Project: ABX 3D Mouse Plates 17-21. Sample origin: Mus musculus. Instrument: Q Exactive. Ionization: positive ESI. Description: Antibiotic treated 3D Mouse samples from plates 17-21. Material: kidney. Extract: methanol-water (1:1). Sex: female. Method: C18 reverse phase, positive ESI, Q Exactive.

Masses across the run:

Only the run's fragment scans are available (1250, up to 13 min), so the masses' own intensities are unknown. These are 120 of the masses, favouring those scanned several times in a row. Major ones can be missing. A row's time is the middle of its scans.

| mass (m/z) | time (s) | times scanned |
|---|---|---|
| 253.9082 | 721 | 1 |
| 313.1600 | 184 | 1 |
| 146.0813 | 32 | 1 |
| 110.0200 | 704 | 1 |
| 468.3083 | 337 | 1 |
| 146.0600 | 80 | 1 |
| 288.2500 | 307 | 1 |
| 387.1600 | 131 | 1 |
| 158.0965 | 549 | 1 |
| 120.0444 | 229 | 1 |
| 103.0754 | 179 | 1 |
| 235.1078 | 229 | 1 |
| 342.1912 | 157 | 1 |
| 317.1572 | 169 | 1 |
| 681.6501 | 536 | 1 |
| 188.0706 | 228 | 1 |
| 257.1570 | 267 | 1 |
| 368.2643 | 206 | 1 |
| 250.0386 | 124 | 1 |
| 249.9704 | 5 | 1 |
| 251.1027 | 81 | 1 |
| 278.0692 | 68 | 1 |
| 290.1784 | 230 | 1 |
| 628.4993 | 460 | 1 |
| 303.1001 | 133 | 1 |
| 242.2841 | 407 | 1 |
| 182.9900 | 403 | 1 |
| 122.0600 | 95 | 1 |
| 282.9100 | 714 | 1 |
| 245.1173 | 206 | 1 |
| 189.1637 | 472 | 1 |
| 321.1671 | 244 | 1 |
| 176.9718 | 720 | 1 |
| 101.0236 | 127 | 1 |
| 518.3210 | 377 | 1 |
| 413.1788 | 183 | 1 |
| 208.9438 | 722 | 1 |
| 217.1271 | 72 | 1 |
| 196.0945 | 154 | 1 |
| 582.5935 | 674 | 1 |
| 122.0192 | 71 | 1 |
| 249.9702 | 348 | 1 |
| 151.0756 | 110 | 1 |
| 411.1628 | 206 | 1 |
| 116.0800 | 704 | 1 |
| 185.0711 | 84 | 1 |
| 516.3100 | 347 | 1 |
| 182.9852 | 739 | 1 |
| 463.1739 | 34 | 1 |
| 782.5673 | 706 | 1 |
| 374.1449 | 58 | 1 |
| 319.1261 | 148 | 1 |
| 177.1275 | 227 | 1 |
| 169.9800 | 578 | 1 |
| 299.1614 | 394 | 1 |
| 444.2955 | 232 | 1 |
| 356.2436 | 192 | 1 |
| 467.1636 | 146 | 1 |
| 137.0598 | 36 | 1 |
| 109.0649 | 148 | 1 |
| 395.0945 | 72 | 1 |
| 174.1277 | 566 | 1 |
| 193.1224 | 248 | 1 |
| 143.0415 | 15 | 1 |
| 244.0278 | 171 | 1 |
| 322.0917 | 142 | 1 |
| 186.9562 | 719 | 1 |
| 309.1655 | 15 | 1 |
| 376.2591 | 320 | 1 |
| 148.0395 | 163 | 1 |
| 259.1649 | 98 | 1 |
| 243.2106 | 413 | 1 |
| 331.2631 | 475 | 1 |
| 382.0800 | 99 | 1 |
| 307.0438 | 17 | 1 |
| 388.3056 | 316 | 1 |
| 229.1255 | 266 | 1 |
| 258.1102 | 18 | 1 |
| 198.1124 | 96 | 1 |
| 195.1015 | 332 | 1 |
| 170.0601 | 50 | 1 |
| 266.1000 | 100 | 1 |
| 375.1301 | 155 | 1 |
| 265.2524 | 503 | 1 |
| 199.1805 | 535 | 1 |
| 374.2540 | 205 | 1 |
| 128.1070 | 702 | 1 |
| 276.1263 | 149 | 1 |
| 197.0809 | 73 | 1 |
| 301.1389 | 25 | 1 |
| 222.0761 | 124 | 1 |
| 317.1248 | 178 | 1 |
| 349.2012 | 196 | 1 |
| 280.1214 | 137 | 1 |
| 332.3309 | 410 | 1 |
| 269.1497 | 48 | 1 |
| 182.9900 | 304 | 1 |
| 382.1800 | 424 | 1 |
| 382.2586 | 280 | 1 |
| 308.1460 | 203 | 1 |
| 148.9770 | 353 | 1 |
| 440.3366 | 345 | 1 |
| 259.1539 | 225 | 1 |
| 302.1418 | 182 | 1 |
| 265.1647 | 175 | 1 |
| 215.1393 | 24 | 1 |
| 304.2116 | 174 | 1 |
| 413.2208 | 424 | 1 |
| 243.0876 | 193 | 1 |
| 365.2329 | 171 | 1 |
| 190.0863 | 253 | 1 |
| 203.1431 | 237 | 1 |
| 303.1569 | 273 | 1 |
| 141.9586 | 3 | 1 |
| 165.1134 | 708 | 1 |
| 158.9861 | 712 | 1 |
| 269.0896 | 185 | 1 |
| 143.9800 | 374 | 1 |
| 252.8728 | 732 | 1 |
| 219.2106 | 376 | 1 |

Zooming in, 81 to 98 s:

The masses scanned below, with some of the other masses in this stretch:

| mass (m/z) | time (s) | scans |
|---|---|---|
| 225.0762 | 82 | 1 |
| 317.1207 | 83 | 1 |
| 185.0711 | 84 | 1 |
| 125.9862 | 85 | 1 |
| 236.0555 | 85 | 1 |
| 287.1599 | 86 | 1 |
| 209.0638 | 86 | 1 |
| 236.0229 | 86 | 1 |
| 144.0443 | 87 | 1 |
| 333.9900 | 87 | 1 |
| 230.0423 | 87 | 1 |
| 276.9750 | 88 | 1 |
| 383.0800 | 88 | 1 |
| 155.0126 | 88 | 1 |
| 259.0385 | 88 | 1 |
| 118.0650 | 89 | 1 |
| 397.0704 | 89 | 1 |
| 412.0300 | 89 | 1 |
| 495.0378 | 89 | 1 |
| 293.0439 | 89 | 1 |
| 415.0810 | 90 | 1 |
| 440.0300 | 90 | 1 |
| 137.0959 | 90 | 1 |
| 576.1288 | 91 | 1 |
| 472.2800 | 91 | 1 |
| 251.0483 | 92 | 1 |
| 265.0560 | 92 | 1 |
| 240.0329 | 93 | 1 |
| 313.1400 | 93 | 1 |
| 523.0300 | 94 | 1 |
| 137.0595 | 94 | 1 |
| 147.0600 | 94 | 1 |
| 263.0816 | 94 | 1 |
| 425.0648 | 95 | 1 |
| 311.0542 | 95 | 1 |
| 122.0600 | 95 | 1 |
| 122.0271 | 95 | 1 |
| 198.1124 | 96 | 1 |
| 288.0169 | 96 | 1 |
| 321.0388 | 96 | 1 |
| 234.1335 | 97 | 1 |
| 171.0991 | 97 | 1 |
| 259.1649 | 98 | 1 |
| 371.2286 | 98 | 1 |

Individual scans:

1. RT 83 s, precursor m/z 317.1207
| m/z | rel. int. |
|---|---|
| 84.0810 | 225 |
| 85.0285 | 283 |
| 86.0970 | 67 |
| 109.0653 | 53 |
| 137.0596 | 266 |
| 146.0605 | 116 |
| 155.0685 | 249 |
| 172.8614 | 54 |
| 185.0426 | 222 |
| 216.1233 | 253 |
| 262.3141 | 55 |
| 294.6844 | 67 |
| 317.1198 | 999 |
Neutral losses: C6H10O5 to 155.0685. Fragments with one fitting formula: 109.0653 C7H9O+, 86.0970 C5H12N+, 85.0285 C4H5O2+, 84.0810 C5H10N+.

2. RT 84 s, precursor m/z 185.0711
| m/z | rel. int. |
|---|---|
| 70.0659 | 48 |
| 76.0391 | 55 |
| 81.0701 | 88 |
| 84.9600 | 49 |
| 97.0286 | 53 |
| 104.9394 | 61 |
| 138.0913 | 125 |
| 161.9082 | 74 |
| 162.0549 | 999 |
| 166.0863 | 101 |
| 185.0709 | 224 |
Tentative composition C11H9N2O+. This ion alone may not settle the call. Some main peaks are unassigned, so the spectrum may be mixed.

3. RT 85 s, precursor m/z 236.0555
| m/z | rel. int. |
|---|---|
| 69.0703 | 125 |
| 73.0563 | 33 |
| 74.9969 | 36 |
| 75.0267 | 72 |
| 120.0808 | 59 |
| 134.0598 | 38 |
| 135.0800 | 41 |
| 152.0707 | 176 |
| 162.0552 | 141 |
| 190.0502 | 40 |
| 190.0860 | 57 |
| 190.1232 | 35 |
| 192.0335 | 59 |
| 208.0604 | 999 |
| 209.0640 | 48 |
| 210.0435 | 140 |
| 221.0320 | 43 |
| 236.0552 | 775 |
Likely formula C11H9NO5 ([M+H]+, ion C11H10NO5+). Class: Quinolines and derivatives.
Peaks:
- m/z 120.0808 C8H10N+
- m/z 152.0707 C8H10NO2+ loss of C3O3
- m/z 162.0552 C9H8NO2+ loss of C2H2O3
- m/z 208.0604 C10H10NO4+ loss of CO
- m/z 236.0552 precursor

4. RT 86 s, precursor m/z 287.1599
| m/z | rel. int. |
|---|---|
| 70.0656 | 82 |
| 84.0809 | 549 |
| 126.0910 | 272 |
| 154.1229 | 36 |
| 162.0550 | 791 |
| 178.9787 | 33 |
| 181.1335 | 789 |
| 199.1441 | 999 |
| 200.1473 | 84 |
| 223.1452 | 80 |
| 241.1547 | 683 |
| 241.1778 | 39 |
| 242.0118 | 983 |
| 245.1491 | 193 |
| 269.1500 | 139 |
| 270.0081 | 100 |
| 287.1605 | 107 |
Likely formula C13H22N2O5 ([M+H]+, ion C13H23N2O5+). Class: Carboxylic acids and derivatives.
Structure candidates for C13H22N2O5 [M+H]+, most likely first:
- CC(=O)NC(CCCCN1CCCC1C(=O)O)C(=O)O (in silico) 19%
- not listed 81%
Peaks:
- m/z 70.0656 C4H8N+
- m/z 84.0809 C5H10N+
- m/z 126.0910 C7H12NO+
- m/z 181.1335 C10H17N2O+
- m/z 199.1441 C10H19N2O2+ loss of C3H4O3
- m/z 241.1547 C12H21N2O3+ loss of CH2O2
- m/z 245.1491 C11H21N2O4+ loss of C2H2O
- m/z 269.1500 C13H21N2O4+ loss of H2O
- m/z 287.1605 precursor

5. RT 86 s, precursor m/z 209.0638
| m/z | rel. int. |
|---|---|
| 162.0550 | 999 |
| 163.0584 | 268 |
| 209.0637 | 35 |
Likely formula C10H9NO4 ([M+H]+, ion C10H10NO4+). What was isolated is the M+1 isotope of that ion.

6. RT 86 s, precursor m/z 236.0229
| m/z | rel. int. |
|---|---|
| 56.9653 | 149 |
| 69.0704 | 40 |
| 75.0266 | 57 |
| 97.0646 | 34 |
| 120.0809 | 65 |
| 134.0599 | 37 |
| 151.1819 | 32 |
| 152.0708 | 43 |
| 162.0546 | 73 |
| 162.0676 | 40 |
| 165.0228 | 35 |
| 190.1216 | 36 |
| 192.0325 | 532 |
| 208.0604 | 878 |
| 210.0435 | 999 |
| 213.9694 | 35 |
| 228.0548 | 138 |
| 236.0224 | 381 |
Likely calcium adduct ion: CaC9H10NO4+.

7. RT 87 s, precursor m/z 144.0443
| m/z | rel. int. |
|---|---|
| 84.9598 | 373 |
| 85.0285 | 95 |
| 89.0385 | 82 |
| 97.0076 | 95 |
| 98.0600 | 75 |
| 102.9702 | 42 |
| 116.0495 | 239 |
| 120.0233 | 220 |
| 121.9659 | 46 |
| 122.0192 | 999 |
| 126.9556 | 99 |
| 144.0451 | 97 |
The ion is C9H6NO+. Some main peaks are unassigned, so the spectrum may be mixed.

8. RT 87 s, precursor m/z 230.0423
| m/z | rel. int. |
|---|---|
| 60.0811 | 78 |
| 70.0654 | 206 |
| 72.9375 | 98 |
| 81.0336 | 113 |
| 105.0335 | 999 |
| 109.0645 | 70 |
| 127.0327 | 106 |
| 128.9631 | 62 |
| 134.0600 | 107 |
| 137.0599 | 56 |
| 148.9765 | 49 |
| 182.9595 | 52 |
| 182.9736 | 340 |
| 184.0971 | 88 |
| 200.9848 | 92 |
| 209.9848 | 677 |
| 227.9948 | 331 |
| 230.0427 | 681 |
Tentative composition C10H9NNaO4+. This ion alone may not settle the call.

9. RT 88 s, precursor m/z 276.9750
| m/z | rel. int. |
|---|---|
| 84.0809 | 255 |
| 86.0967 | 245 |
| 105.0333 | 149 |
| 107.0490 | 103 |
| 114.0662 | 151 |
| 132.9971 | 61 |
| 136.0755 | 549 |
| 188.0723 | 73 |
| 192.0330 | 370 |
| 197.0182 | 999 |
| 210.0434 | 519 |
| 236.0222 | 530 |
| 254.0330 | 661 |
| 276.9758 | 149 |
Neutral losses: SO3 to 197.0182.

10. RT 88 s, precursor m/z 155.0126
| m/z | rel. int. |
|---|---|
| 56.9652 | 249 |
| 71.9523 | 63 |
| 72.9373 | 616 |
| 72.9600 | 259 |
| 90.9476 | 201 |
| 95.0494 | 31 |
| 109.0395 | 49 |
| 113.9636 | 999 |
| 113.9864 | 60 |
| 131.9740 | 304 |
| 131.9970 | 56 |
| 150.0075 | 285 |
Likely inorganic or metal-containing ion.

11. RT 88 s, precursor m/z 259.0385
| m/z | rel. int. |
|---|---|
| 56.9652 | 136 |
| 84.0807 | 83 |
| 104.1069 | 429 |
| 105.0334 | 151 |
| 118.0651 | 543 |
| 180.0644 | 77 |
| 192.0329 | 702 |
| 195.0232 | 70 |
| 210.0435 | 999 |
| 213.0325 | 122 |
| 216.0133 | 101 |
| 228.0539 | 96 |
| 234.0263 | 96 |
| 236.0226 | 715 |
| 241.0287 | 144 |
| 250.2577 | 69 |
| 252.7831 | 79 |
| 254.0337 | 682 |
Likely metal adduct ion.

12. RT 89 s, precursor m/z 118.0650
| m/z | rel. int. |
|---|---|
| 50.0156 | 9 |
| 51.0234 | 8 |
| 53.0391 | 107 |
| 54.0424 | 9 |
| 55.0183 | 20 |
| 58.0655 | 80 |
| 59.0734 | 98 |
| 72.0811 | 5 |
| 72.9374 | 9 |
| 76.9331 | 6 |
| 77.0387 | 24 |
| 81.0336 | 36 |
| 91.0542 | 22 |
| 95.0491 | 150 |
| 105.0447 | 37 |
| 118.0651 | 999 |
The ion is C8H8N+.

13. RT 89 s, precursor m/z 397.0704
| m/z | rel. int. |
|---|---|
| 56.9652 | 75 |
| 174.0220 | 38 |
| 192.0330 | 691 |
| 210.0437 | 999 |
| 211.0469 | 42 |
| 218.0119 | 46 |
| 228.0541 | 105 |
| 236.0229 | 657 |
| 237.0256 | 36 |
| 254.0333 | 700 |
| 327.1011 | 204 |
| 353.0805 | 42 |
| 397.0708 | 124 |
Tentative formulas, best first: C16H17N2O8S+ 0.60. If right, neutral C16H16N2O8S, [M+H]+. Under C16H17N2O8S+: assigned product ions: 353.0805 C15H17N2O6S+, 254.0333 C7H12NO7S+, 236.0229 C7H10NO6S+, 218.0119 C7H8NO5S+, 210.0437 C6H12NO5S+, 192.0330 C6H10NO4S+.

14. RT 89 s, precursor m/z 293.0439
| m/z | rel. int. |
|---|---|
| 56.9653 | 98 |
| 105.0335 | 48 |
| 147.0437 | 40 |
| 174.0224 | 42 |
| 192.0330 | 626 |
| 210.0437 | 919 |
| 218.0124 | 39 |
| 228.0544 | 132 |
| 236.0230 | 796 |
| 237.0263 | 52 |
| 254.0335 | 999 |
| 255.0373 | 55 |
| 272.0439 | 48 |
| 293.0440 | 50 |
Likely calcium adduct ion: CaC11H13N2O5+.

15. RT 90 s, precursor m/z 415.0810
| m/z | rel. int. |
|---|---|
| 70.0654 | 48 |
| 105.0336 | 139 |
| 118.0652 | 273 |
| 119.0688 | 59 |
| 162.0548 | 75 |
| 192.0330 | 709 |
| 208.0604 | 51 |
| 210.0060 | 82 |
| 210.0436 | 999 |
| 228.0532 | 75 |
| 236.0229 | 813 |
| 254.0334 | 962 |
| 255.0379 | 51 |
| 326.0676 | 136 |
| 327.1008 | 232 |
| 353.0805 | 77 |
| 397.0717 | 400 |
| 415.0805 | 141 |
Tentative formulas, best first: C16H19N2O9S+ 0.85. If right, neutral C16H18N2O9S, [M+H]+. Under C16H19N2O9S+: fragment formulas: 397.0717 C16H17N2O8S+, 353.0805 C15H17N2O6S+, 327.1008 C14H19N2O5S+, 254.0334 C7H12NO7S+, 236.0229 C7H10NO6S+, 228.0532 C6H14NO6S+, 210.0436 C6H12NO5S+, 208.0604 C10H10NO4+, 192.0330 C6H10NO4S+, 162.0548 C9H8NO2+, 118.0652 C8H8N+, 105.0336 C7H5O+, 70.0654 C4H8N+. Neutral losses: H2O to 397.0717.

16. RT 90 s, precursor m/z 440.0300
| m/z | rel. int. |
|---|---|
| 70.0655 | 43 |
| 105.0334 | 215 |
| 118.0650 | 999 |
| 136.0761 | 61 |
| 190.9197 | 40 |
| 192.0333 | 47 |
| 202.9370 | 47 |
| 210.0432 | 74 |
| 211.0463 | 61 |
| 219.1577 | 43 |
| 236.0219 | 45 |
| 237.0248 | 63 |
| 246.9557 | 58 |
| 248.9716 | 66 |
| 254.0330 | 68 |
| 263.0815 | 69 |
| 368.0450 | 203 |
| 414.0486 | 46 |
Fragments with one fitting formula: 136.0761 C8H10NO+, 118.0650 C8H8N+.

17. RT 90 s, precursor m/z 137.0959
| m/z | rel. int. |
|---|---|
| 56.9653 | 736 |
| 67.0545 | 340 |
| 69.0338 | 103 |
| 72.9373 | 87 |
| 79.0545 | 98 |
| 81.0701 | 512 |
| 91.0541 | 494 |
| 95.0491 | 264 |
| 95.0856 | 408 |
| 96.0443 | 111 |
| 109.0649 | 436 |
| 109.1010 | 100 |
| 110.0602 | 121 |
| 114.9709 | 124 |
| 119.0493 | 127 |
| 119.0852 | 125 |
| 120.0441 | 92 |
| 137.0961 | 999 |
The ion is C9H13O+.
Peaks:
- m/z 67.0545 C5H7+ loss of C4H6O
- m/z 69.0338 C4H5O+ loss of C5H8
- m/z 79.0545 C6H7+ loss of C3H6O
- m/z 81.0701 C6H9+ loss of C3H4O
- m/z 91.0541 C7H7+ loss of C2H6O
- m/z 95.0491 C6H7O+ loss of C3H6
- m/z 95.0856 C7H11+ loss of C2H2O
- m/z 109.0649 C7H9O+ loss of C2H4
- m/z 109.1010 C8H13+ loss of CO
- m/z 119.0852 C9H11+ loss of H2O
- m/z 137.0961 precursor

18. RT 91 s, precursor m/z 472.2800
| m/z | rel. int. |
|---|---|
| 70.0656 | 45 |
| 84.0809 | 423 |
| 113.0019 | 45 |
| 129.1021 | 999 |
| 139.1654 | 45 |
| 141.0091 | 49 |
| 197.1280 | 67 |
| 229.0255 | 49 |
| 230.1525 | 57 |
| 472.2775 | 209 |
Fragments with one fitting formula: 129.1021 C6H13N2O+, 84.0809 C5H10N+.

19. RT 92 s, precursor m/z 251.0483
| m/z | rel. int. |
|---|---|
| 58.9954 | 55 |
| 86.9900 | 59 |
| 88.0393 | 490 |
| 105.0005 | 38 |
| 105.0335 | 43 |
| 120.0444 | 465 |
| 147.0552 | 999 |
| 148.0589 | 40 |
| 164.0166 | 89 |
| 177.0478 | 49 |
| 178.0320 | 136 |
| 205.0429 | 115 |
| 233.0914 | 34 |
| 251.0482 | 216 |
Likely formula C11H10N2O3S ([M+H]+, ion C11H11N2O3S+).
Structure candidates for C11H10N2O3S [M+H]+, most likely first:
- O=C(O)C1CSC2(N1)C(=O)Nc1ccccc12 26%
- O=C(O)C1CSC2Nc3ccccc3C(=O)N21 (in silico) 9%
- not listed 65%
Peaks:
- m/z 58.9954 C2H3S+
- m/z 86.9900 C3H3OS+
- m/z 88.0393 C3H6NO2+
- m/z 105.0335 C7H5O+
- m/z 120.0444 C7H6NO+
- m/z 147.0552 C8H7N2O+
- m/z 164.0166 C8H6NOS+ loss of C3H5NO2
- m/z 177.0478 C9H9N2S+ loss of C2H2O3
- m/z 178.0320 C9H8NOS+ loss of C2H3NO2
- m/z 205.0429 C10H9N2OS+ loss of CH2O2
- m/z 251.0482 precursor

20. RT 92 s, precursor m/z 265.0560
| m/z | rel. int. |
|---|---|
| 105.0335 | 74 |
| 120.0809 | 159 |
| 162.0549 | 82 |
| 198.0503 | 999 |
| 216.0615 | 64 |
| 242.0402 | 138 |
Tentative formulas, best first: C13H14ClN2S+ 0.50.

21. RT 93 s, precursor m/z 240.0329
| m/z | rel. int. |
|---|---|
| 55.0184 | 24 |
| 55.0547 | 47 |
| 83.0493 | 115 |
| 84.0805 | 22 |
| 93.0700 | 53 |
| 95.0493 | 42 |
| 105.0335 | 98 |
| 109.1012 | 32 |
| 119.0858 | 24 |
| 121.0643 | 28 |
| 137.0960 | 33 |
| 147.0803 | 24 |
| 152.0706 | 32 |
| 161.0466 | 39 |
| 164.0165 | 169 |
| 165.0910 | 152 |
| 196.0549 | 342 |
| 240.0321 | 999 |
Fragments with one fitting formula: 152.0706 C8H10NO2+, 95.0493 C6H7O+, 93.0700 C7H9+, 83.0493 C5H7O+, 55.0547 C4H7+, 55.0184 C3H3O+.

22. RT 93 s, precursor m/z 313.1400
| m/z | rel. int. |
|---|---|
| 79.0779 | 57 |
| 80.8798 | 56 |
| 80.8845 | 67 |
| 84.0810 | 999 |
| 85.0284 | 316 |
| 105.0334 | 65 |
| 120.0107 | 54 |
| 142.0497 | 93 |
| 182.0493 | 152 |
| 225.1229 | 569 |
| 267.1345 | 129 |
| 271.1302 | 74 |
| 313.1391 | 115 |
Tentative formulas, best first: C14H21N2O6+ 0.75. If right, neutral C14H20N2O6, [M+H]+. Under C14H21N2O6+: assigned product ions: 271.1302 C12H19N2O5+, 267.1345 C13H19N2O4+, 225.1229 C11H17N2O3+, 142.0497 C6H8NO3+, 105.0334 C7H5O+, 85.0284 C4H5O2+, 84.0810 C5H10N+. Neutral losses: CH2O2 to 267.1345.

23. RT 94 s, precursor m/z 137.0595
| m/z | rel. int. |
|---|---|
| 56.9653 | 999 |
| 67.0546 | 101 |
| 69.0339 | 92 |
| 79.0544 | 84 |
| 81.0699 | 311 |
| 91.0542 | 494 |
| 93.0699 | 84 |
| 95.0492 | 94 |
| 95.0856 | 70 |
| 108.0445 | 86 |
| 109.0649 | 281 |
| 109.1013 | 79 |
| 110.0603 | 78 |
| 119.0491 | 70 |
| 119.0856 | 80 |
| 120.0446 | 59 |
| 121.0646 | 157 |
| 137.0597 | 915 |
The ion is C8H9O2+.
Peaks:
- m/z 67.0546 C5H7+ loss of C3H2O2
- m/z 69.0339 C4H5O+ loss of C4H4O
- m/z 79.0544 C6H7+ loss of C2H2O2
- m/z 81.0699 C6H9+ loss of C2O2
- m/z 91.0542 C7H7+ loss of CH2O2
- m/z 93.0699 C7H9+ loss of CO2
- m/z 95.0492 C6H7O+ loss of C2H2O
- m/z 109.0649 C7H9O+ loss of CO
- m/z 119.0491 C8H7O+ loss of H2O
- m/z 137.0597 precursor

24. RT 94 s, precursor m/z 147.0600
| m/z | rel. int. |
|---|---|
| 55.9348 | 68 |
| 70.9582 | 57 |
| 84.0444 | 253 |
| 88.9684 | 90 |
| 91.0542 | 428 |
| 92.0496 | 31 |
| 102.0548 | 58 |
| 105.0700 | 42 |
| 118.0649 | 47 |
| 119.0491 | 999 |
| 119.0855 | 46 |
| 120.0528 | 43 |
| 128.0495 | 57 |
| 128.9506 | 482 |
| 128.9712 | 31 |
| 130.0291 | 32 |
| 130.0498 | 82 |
Fragments with one fitting formula: 84.0444 C4H6NO+.

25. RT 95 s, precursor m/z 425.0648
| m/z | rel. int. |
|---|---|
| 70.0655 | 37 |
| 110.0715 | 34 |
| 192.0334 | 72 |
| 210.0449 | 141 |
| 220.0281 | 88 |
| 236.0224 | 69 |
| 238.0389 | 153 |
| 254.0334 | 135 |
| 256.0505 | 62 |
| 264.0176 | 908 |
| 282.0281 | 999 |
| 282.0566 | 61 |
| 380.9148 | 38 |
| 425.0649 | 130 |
Tentative formulas, best first: C17H17N2O9S+ 0.48.

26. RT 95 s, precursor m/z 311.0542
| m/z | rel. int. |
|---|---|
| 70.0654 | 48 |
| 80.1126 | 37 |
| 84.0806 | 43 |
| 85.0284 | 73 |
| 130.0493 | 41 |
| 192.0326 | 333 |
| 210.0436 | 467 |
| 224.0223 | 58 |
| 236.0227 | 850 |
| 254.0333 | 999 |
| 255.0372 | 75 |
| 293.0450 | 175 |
Likely metal adduct ion.

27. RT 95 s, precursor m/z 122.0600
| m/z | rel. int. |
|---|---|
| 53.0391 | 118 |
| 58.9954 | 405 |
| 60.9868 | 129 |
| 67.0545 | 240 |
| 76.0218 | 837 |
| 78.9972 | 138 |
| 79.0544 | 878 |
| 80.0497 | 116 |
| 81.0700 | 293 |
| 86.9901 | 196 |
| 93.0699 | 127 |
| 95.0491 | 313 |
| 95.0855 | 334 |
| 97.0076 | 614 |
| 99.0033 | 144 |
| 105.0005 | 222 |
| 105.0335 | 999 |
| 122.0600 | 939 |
The ion is C7H8NO+. Possibly formed in the source.

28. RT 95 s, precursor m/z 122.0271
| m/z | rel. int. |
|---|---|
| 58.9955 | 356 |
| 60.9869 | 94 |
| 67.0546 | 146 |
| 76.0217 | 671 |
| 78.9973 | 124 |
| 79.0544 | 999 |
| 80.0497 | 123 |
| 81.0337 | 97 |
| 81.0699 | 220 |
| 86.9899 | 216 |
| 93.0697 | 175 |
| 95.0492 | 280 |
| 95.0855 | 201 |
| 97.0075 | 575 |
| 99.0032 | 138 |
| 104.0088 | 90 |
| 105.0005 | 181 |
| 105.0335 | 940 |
Neutral losses: NH3 to 105.0005, H2O + NH3 to 86.9899, CH2O2 to 76.0217.

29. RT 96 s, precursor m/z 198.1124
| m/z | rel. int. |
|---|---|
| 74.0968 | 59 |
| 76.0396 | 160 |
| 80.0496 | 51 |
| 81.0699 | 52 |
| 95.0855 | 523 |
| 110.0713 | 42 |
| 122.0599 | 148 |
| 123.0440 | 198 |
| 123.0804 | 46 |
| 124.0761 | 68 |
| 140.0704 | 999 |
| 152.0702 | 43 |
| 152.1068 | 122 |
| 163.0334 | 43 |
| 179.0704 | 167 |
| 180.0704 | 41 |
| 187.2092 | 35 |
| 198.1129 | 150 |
Likely formula C10H15NO3 ([M+H]+, ion C10H16NO3+). Class: Carboxylic acids and derivatives.
Structure candidates for C10H15NO3 [M+H]+, most likely first:
- Octadienoylglycine, CCCC=CCCC(=O)N=CC(=O)O 28%
- not listed 72%
Peaks:
- m/z 74.0968 C4H12N+
- m/z 76.0396 C2H6NO2+
- m/z 80.0496 C5H6N+
- m/z 81.0699 C6H9+
- m/z 95.0855 C7H11+
- m/z 122.0599 C7H8NO+ loss of C3H8O2
- m/z 123.0440 C7H7O2+ loss of C3H9NO
- m/z 123.0804 C8H11O+ loss of C2H5NO2
- m/z 124.0761 C7H10NO+ loss of C3H6O2
- m/z 140.0704 C7H10NO2+ loss of C3H6O
- m/z 152.0702 C8H10NO2+ loss of C2H6O
- m/z 152.1068 C9H14NO+ loss of CH2O2
- m/z 198.1129 precursor

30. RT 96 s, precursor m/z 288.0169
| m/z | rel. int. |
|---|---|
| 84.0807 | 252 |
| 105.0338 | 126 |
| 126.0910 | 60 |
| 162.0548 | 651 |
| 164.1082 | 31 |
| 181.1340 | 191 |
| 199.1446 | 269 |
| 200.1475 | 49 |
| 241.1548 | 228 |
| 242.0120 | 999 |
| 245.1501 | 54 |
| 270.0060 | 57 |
Likely formula C10H9NO7S ([M+H]+, ion C10H10NO7S+).
Structure candidates for C10H9NO7S [M+H]+, most likely first:
- O=C(O)CC1C(=O)Nc2ccc(OS(=O)(=O)O)cc21 (in silico) 11%
- not listed 89%
Peaks:
- m/z 105.0338 C7H5O+
- m/z 162.0548 C9H8NO2+
- m/z 242.0120 C9H8NO5S+ loss of CH2O2
- m/z 270.0060 C10H8NO6S+ loss of H2O

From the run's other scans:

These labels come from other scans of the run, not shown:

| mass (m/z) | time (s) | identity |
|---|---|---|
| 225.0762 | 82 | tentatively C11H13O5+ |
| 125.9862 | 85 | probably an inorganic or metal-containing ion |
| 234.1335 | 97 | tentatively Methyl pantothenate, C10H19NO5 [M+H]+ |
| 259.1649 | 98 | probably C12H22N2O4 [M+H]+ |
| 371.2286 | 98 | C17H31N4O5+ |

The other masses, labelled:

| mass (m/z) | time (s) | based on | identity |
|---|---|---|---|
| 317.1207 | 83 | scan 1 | not assigned |
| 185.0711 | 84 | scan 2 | tentatively C11H9N2O+ (the spectrum may be mixed) |
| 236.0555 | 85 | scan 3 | probably C11H9NO5 [M+H]+ |
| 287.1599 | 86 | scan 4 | probably C13H22N2O5 [M+H]+ |
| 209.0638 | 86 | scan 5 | perhaps an isotope peak of C10H10NO4+ |
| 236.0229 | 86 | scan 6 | probably a calcium adduct ion |
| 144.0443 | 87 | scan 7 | probably C9H6NO+ (the spectrum may be mixed) |
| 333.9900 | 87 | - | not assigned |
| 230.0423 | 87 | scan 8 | tentatively C10H9NNaO4+ |
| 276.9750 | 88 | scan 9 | not assigned |
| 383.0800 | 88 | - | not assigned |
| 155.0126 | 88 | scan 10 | probably an inorganic or metal-containing ion |
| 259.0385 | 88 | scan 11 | probably a metal adduct ion |
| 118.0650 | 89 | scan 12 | probably C8H8N+ |
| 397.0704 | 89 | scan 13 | not assigned |
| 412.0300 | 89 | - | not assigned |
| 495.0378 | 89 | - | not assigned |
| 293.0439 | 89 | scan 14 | probably a calcium adduct ion |
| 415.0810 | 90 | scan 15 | not assigned |
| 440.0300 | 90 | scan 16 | not assigned |
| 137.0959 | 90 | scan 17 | C9H13O+ |
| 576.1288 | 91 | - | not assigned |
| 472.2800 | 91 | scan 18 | not assigned |
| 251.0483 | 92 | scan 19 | probably C11H10N2O3S [M+H]+ |
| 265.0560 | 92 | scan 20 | not assigned |
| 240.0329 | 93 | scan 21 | not assigned |
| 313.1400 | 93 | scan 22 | not assigned |
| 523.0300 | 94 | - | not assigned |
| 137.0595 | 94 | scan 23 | C8H9O2+ |
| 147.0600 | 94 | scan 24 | not assigned |
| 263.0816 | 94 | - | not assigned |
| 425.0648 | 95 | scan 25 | not assigned |
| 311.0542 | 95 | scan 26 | probably a metal adduct ion |
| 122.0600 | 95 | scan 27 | probably C7H8NO+ |
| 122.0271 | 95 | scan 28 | not assigned |
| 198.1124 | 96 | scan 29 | probably C10H15NO3 [M+H]+ |
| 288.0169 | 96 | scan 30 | probably C10H9NO7S [M+H]+ |
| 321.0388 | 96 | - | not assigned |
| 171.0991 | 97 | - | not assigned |